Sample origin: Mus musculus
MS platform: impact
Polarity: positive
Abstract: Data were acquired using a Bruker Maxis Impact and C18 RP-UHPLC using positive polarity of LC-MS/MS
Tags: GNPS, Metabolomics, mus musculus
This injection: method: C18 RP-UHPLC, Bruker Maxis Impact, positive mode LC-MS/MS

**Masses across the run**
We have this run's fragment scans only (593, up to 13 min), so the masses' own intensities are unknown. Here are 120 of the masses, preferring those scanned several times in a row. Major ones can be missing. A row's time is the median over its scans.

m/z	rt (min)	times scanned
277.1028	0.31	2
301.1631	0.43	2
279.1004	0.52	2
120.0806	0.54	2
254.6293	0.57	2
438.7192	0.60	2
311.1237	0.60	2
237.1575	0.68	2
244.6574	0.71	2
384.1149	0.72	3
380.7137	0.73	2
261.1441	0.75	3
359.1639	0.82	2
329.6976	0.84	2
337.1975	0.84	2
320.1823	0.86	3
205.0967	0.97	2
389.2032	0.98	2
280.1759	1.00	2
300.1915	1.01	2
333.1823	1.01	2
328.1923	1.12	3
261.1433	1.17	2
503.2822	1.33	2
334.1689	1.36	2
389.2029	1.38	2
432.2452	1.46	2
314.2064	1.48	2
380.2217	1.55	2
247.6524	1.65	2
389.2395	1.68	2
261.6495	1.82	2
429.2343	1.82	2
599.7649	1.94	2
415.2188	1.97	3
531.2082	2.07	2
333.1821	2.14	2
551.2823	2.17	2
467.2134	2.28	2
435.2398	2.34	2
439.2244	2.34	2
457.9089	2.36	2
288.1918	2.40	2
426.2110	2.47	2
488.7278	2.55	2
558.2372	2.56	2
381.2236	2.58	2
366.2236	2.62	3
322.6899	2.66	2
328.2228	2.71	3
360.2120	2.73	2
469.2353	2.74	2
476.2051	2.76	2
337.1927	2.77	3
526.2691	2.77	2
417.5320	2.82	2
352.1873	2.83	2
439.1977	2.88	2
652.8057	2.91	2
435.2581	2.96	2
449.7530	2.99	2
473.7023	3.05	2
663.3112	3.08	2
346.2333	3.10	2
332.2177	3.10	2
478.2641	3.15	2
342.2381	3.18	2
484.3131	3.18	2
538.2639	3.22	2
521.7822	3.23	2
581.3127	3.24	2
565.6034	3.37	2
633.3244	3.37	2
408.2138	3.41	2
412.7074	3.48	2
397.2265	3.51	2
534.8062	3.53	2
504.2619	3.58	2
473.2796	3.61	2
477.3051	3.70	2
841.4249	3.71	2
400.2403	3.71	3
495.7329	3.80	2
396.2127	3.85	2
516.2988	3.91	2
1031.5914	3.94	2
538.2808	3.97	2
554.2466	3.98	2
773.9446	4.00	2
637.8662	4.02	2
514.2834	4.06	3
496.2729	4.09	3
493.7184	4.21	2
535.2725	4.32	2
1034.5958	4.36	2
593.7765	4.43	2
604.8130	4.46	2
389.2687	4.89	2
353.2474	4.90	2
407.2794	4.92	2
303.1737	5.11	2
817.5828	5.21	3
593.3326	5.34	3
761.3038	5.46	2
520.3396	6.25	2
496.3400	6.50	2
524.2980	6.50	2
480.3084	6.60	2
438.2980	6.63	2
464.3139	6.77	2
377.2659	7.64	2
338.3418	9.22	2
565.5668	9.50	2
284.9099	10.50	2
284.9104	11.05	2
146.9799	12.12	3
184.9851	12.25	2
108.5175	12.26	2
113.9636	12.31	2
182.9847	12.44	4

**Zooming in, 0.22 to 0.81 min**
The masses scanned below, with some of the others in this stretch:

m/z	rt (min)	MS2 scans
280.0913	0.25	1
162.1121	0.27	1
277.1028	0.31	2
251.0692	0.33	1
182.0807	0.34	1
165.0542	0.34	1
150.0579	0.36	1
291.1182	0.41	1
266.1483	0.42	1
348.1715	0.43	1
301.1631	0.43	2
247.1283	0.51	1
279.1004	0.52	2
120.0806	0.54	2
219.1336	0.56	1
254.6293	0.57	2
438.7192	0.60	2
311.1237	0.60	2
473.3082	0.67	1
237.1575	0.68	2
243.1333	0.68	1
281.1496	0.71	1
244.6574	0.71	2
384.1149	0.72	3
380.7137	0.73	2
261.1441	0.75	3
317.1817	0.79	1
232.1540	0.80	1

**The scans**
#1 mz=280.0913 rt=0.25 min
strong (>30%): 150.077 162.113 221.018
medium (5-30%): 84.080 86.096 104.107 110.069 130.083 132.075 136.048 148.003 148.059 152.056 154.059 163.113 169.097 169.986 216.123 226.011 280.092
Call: [M+Na]+ of C8H20NO6P; best candidate, uncertain: Glycero-3-phosphocholine, C[N+](C)(C)CCOP(=O)([O-])OCC(O)CO. (p = 0.60). Class: Glycerophospholipids. This scan alone may not settle the call.
Annotated peaks:
84.080 = C5H10N+
86.096 = C5H12N+
104.107 = C5H14NO+
162.113 = C7H16NO3+
221.018 = C5H11NaO6P+ loss of C3H9N
280.092 = C8H20NNaO6P+ precursor
Ranked candidates for C8H20NO6P [M+Na]+:
Glycero-3-phosphocholine, C[N+](C)(C)CCOP(=O)([O-])OCC(O)CO (60%)
beta-glycerylphosphocholine, C[N+](C)(C)CCOP(=O)([O-])OC(CO)CO (11%)
something else (29%)

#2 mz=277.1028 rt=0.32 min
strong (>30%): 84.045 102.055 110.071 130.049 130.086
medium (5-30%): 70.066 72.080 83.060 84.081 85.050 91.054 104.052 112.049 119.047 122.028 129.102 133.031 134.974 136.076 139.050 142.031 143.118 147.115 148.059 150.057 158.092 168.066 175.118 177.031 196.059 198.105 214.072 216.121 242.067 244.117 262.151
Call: The ion is C10H17N2O7+.

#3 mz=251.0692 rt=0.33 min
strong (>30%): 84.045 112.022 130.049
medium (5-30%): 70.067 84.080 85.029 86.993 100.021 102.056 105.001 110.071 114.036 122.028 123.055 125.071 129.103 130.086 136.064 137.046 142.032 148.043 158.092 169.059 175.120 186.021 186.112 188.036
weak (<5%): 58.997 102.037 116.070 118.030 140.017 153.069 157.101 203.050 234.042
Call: [M+H]+ of C8H14N2O5S; probably gamma-Glutamylcysteine, NC(CCC(=O)NC(CS)C(=O)O)C(=O)O or a near isomer. (p = 0.77).
Annotated peaks:
84.045 = C4H6NO+
84.080 = C5H10N+
85.029 = C4H5O2+
100.021 = C4H6NS+
102.056 = C4H8NO2+
105.001 = C3H5O2S+
112.022 = C5H6NS+
114.036 = C5H8NS+
116.070 = C5H10NO2+
123.055 = C6H7N2O+
125.071 = C6H9N2O+
130.049 = C5H8NO3+
130.086 = C6H12NO2+
140.017 = C6H6NOS+
142.032 = C6H8NOS+
148.043 = C5H10NO2S+
153.069 = C4H13N2O2S+ loss of C4H2O3
186.021 = C7H8NO3S+
188.036 = C7H10NO3S+ loss of CH5NO2
234.042 = C8H12NO5S+ loss of NH3
Ranked candidates for C8H14N2O5S [M+H]+:
gamma-Glutamylcysteine, NC(CCC(=O)NC(CS)C(=O)O)C(=O)O (44%)
NC(=O)CCC(NC(CS)C(=O)O)C(=O)O (10%)
something else (46%)

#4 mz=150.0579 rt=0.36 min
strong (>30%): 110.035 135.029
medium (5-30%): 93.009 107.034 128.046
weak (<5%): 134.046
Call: Best ion formula, uncertain: C5H12NO2S+. This scan alone may not settle the call. Some main peaks are unassigned, so the spectrum may be mixed.

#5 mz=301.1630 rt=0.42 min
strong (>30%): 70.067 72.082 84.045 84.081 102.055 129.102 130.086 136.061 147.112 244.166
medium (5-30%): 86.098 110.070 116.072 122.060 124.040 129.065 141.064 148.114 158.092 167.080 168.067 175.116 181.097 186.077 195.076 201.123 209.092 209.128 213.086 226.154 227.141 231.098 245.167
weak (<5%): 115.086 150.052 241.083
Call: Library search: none. No confident formula. By mass alone: 158.092 C6H12N3O2+, 147.112 C6H15N2O2+, 130.086 C6H12NO2+, 129.065 C5H9N2O2+, 122.060 C7H8NO+, 102.055 C4H8NO2+.

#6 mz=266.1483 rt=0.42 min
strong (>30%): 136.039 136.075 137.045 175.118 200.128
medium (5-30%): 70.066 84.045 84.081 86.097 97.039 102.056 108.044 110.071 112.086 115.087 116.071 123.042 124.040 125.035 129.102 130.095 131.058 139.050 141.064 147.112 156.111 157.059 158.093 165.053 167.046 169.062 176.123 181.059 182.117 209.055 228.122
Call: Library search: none. No confident formula. By mass alone: 147.112 C6H15N2O2+, 139.050 C6H7N2O2+, 136.075 C8H10NO+, 125.035 C5H5N2O2+, 116.071 C5H10NO2+, 115.087 C5H11N2O+, 112.086 C5H10N3+, 110.071 C5H8N3+, 108.044 C6H6NO+, 97.039 C4H5N2O+, 86.097 C5H12N+, 84.081 C5H10N+. Possible markers: 136.075 (tyrosine immonium), 110.071 (histidine immonium), 86.097 (leucine or isoleucine immonium).

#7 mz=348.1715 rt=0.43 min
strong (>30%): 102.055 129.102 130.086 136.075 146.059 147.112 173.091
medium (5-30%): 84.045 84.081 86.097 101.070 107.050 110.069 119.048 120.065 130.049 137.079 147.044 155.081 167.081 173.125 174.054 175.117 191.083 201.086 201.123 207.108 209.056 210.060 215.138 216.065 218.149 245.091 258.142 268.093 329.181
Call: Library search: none. No confident formula. By mass alone: 167.081 C8H11N2O2+, 155.081 C7H11N2O2+, 130.086 C6H12NO2+, 102.055 C4H8NO2+, 101.070 C4H9N2O+, 84.081 C5H10N+. Possible markers: 84.081 (lysine or pipecolate immonium).

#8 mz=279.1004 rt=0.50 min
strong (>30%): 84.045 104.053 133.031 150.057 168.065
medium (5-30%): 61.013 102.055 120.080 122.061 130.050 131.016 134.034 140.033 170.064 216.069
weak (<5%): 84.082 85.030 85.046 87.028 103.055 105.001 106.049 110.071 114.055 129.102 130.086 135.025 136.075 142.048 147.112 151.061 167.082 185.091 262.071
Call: Likely gamma-Glutamylmethionine, CSCCC(NC(=O)CCC(N)C(=O)O)C(=O)O (C10H18N2O5S, [M+H]+). (p = 0.78).
Annotated peaks:
84.045 = C4H6NO+
102.055 = C4H8NO2+ (*CCC(N)C(=O)O)
104.053 = C4H10NS+
122.061 = C7H8NO+
130.050 = C5H8NO3+ (*C(=O)CCC(N)C(=O)O)
130.086 = C6H12NO2+
131.016 = C5H7O2S+
133.031 = C5H9O2S+ (*C(CCSC)C(=O)O)
140.033 = C6H6NO3+
150.057 = C5H12NO2S+ (*NC(CCSC)C(=O)O)
168.065 = C8H10NO3+
216.069 = C9H14NO3S+ loss of CH5NO2
Ranked candidates for C10H18N2O5S [M+H]+:
gamma-Glutamylmethionine, CSCCC(NC(=O)CCC(N)C(=O)O)C(=O)O (78%)
something else (22%)

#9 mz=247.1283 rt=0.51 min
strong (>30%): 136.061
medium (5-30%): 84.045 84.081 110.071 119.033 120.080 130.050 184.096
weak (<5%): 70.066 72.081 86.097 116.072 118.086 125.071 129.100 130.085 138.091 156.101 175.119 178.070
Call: Likely formula C10H18N2O5 ([M+H]+, ion C10H19N2O5+). This scan alone may not settle the call. (p = 0.86).
Annotated peaks:
72.081 = C4H10N+
84.045 = C4H6NO+
84.081 = C5H10N+
119.033 = C4H7O4+
130.050 = C5H8NO3+
130.085 = C6H12NO2+
136.061 = C4H10NO4+
156.101 = C8H14NO2+ loss of C2H5NO3
184.096 = C9H14NO3+ loss of CH5NO2
Ranked candidates for C10H18N2O5 [M+H]+:
gamma-glutamylvaline, CC(C)C(NC(=O)CCC(N)C(=O)O)C(=O)O (36%)
2-amino-5-[[(1S)-1-carboxybutyl]amino]-5-oxopentanoic acid, CCCC(NC(=O)CCC(N)C(=O)O)C(=O)O (4%)
something else (60%)

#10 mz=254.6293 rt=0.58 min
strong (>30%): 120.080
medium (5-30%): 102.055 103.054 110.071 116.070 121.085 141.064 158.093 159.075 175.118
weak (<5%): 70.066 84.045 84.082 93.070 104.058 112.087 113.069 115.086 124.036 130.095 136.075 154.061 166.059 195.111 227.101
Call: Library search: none. No confident formula.

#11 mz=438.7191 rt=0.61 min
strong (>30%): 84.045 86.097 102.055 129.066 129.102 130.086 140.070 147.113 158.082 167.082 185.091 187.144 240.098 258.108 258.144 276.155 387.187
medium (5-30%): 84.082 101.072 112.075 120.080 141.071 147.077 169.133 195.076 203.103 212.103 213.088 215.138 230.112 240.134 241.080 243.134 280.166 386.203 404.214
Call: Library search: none. No confident formula. By mass alone: 169.133 C9H17N2O+, 167.082 C8H11N2O2+, 147.113 C6H15N2O2+, 140.070 C7H10NO2+, 130.086 C6H12NO2+, 129.066 C5H9N2O2+, 112.075 C6H10NO+, 102.055 C4H8NO2+, 86.097 C5H12N+. Possible markers: 86.097 (leucine or isoleucine immonium).

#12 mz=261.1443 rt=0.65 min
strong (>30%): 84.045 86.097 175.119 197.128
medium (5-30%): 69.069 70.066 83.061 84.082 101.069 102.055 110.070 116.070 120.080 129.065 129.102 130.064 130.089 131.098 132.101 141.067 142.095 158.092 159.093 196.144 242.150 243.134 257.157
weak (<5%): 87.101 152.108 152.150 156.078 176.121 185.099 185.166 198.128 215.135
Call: Likely formula C11H20N2O5 ([M+H]+, ion C11H21N2O5+). This scan alone may not settle the call. (p = 0.71).
Annotated peaks:
69.069 = C5H9+
84.045 = C4H6NO+
86.097 = C5H12N+
102.055 = C4H8NO2+
116.070 = C5H10NO2+
129.065 = C5H9N2O2+
130.064 = C9H8N+
132.101 = C6H14NO2+
197.128 = C10H17N2O2+ loss of CH2O2 + H2O
243.134 = C11H19N2O4+ loss of H2O

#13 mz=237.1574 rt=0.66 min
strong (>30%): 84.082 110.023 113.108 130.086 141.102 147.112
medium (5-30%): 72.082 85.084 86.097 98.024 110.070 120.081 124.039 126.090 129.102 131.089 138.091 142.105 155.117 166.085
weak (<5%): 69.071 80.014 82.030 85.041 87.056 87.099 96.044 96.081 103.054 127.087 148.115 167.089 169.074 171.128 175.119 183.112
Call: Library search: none. No confident formula. By mass alone: 147.112 C6H15N2O2+, 141.102 C7H13N2O+, 130.086 C6H12NO2+, 113.108 C6H13N2+, 110.023 C5H4NO2+.

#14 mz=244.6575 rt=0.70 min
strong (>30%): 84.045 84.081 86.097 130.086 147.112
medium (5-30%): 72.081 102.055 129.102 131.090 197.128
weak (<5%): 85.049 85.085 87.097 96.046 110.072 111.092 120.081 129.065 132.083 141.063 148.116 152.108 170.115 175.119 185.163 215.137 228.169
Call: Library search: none. No confident formula.

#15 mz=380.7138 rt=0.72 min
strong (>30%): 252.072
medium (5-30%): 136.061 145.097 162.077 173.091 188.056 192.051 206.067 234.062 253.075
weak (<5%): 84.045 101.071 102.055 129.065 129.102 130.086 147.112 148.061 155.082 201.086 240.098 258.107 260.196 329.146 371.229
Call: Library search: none. No confident formula. By mass alone: 173.091 C7H13N2O3+, 162.077 C7H8N5+, 145.097 C6H13N2O2+, 136.061 C5H6N5+.

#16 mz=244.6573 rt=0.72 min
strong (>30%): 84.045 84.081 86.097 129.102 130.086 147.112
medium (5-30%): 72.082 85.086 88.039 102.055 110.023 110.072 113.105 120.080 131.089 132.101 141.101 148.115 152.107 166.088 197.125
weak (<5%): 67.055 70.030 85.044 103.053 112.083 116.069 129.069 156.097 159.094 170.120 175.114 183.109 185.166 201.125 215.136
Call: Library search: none. No confident formula.

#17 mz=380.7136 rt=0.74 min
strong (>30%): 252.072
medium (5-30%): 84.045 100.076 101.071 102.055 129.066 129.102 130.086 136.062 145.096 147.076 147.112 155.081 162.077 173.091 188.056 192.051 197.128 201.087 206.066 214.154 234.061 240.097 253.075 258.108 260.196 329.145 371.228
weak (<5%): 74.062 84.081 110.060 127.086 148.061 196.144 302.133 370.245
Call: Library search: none. No confident formula. By mass alone: 173.091 C7H13N2O3+, 162.077 C7H8N5+, 155.081 C7H11N2O2+, 147.112 C6H15N2O2+, 147.076 C5H11N2O3+, 145.096 C6H13N2O2+, 136.062 C5H6N5+, 130.086 C6H12NO2+, 129.066 C5H9N2O2+, 102.055 C4H8NO2+, 101.071 C4H9N2O+, 100.076 C5H10NO+. Possible markers: 136.062 (protonated adenine).

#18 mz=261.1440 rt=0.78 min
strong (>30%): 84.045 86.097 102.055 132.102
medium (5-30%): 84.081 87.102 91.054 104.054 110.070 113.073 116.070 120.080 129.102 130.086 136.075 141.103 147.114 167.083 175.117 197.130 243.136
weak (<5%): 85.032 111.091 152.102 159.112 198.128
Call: Likely formula C11H20N2O5 ([M+H]+, ion C11H21N2O5+). (p = 0.96).
Annotated peaks:
84.081 = C5H10N+
86.097 = C5H12N+
91.054 = C7H7+
102.055 = C4H8NO2+
111.091 = C6H11N2+
116.070 = C5H10NO2+
130.086 = C6H12NO2+
132.102 = C6H14NO2+
136.075 = C8H10NO+
141.103 = C7H13N2O+
159.112 = C7H15N2O2+
Ranked candidates for C11H20N2O5 [M+H]+:
Glu-Leu, CC(C)CC(NC(=O)C(N)CCC(=O)O)C(=O)O (50%)
glutamylisoleucine, CCC(C)C(NC(=O)C(N)CCC(=O)O)C(=O)O (4%)
something else (46%)

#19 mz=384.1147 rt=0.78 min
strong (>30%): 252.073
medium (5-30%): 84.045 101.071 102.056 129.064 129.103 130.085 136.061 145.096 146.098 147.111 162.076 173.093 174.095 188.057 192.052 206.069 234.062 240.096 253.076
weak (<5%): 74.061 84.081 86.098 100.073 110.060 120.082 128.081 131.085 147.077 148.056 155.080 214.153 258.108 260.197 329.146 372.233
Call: Likely S-N6-succinyladenosine, O=C(O)CC(Nc1ncnc2c1ncn2C1OC(CO)C(O)C1O)C(=O)O (C14H17N5O8, [M+H]+). (p = 0.83).
Annotated peaks:
84.045 = C4H6NO+
84.081 = C5H10N+
101.071 = C4H9N2O+
102.056 = C4H8NO2+
145.096 = C6H13N2O2+
162.076 = C6H12NO4+
188.057 = C8H6N5O+
192.052 = C7H6N5O2+
234.062 = C9H8N5O3+
252.073 = C9H10N5O4+ (*n1cnc2c(NC(CC(=O)O)C(=O)O)ncnc21)
258.108 = C10H16N3O5+
Ranked candidates for C14H17N5O8 [M+H]+:
S-N6-succinyladenosine, O=C(O)CC(Nc1ncnc2c1ncn2C1OC(CO)C(O)C1O)C(=O)O (83%)
something else (17%)

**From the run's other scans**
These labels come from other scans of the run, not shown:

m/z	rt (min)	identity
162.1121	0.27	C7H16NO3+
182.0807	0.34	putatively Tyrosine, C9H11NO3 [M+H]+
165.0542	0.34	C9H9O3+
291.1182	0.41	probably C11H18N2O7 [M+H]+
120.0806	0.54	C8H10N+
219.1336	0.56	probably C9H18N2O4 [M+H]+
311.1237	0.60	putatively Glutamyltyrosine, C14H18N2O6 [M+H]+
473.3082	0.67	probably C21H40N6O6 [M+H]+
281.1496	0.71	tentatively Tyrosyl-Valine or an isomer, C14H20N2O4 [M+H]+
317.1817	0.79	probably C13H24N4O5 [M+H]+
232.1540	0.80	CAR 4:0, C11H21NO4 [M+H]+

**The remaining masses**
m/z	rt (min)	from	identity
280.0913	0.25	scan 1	tentatively Glycero-3-phosphocholine, C8H20NO6P [M+Na]+
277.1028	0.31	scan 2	probably C10H17N2O7+
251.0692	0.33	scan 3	likely gamma-Glutamylcysteine or an isomer, C8H14N2O5S [M+H]+
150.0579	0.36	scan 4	tentatively C5H12NO2S+ (the spectrum may be mixed)
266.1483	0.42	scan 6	unassigned
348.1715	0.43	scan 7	unassigned
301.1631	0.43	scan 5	unassigned
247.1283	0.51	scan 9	probably C10H18N2O5 [M+H]+
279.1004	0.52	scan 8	likely gamma-Glutamylmethionine, C10H18N2O5S [M+H]+
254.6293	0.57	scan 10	unassigned
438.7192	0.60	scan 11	unassigned
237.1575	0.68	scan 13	unassigned
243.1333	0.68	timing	probably [M+H-H2O]+ of the molecule that gives 261.1441 (C11H20N2O5)
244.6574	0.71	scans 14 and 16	unassigned
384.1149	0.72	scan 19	likely S-N6-succinyladenosine, C14H17N5O8 [M+H]+
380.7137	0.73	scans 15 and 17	unassigned
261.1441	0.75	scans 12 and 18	probably C11H20N2O5 [M+H]+

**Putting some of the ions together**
- At 0.75 min, 2 masses probably come from one molecule, C11H20N2O5: 261.1441 [M+H]+ and 243.1333 [M+H-H2O]+.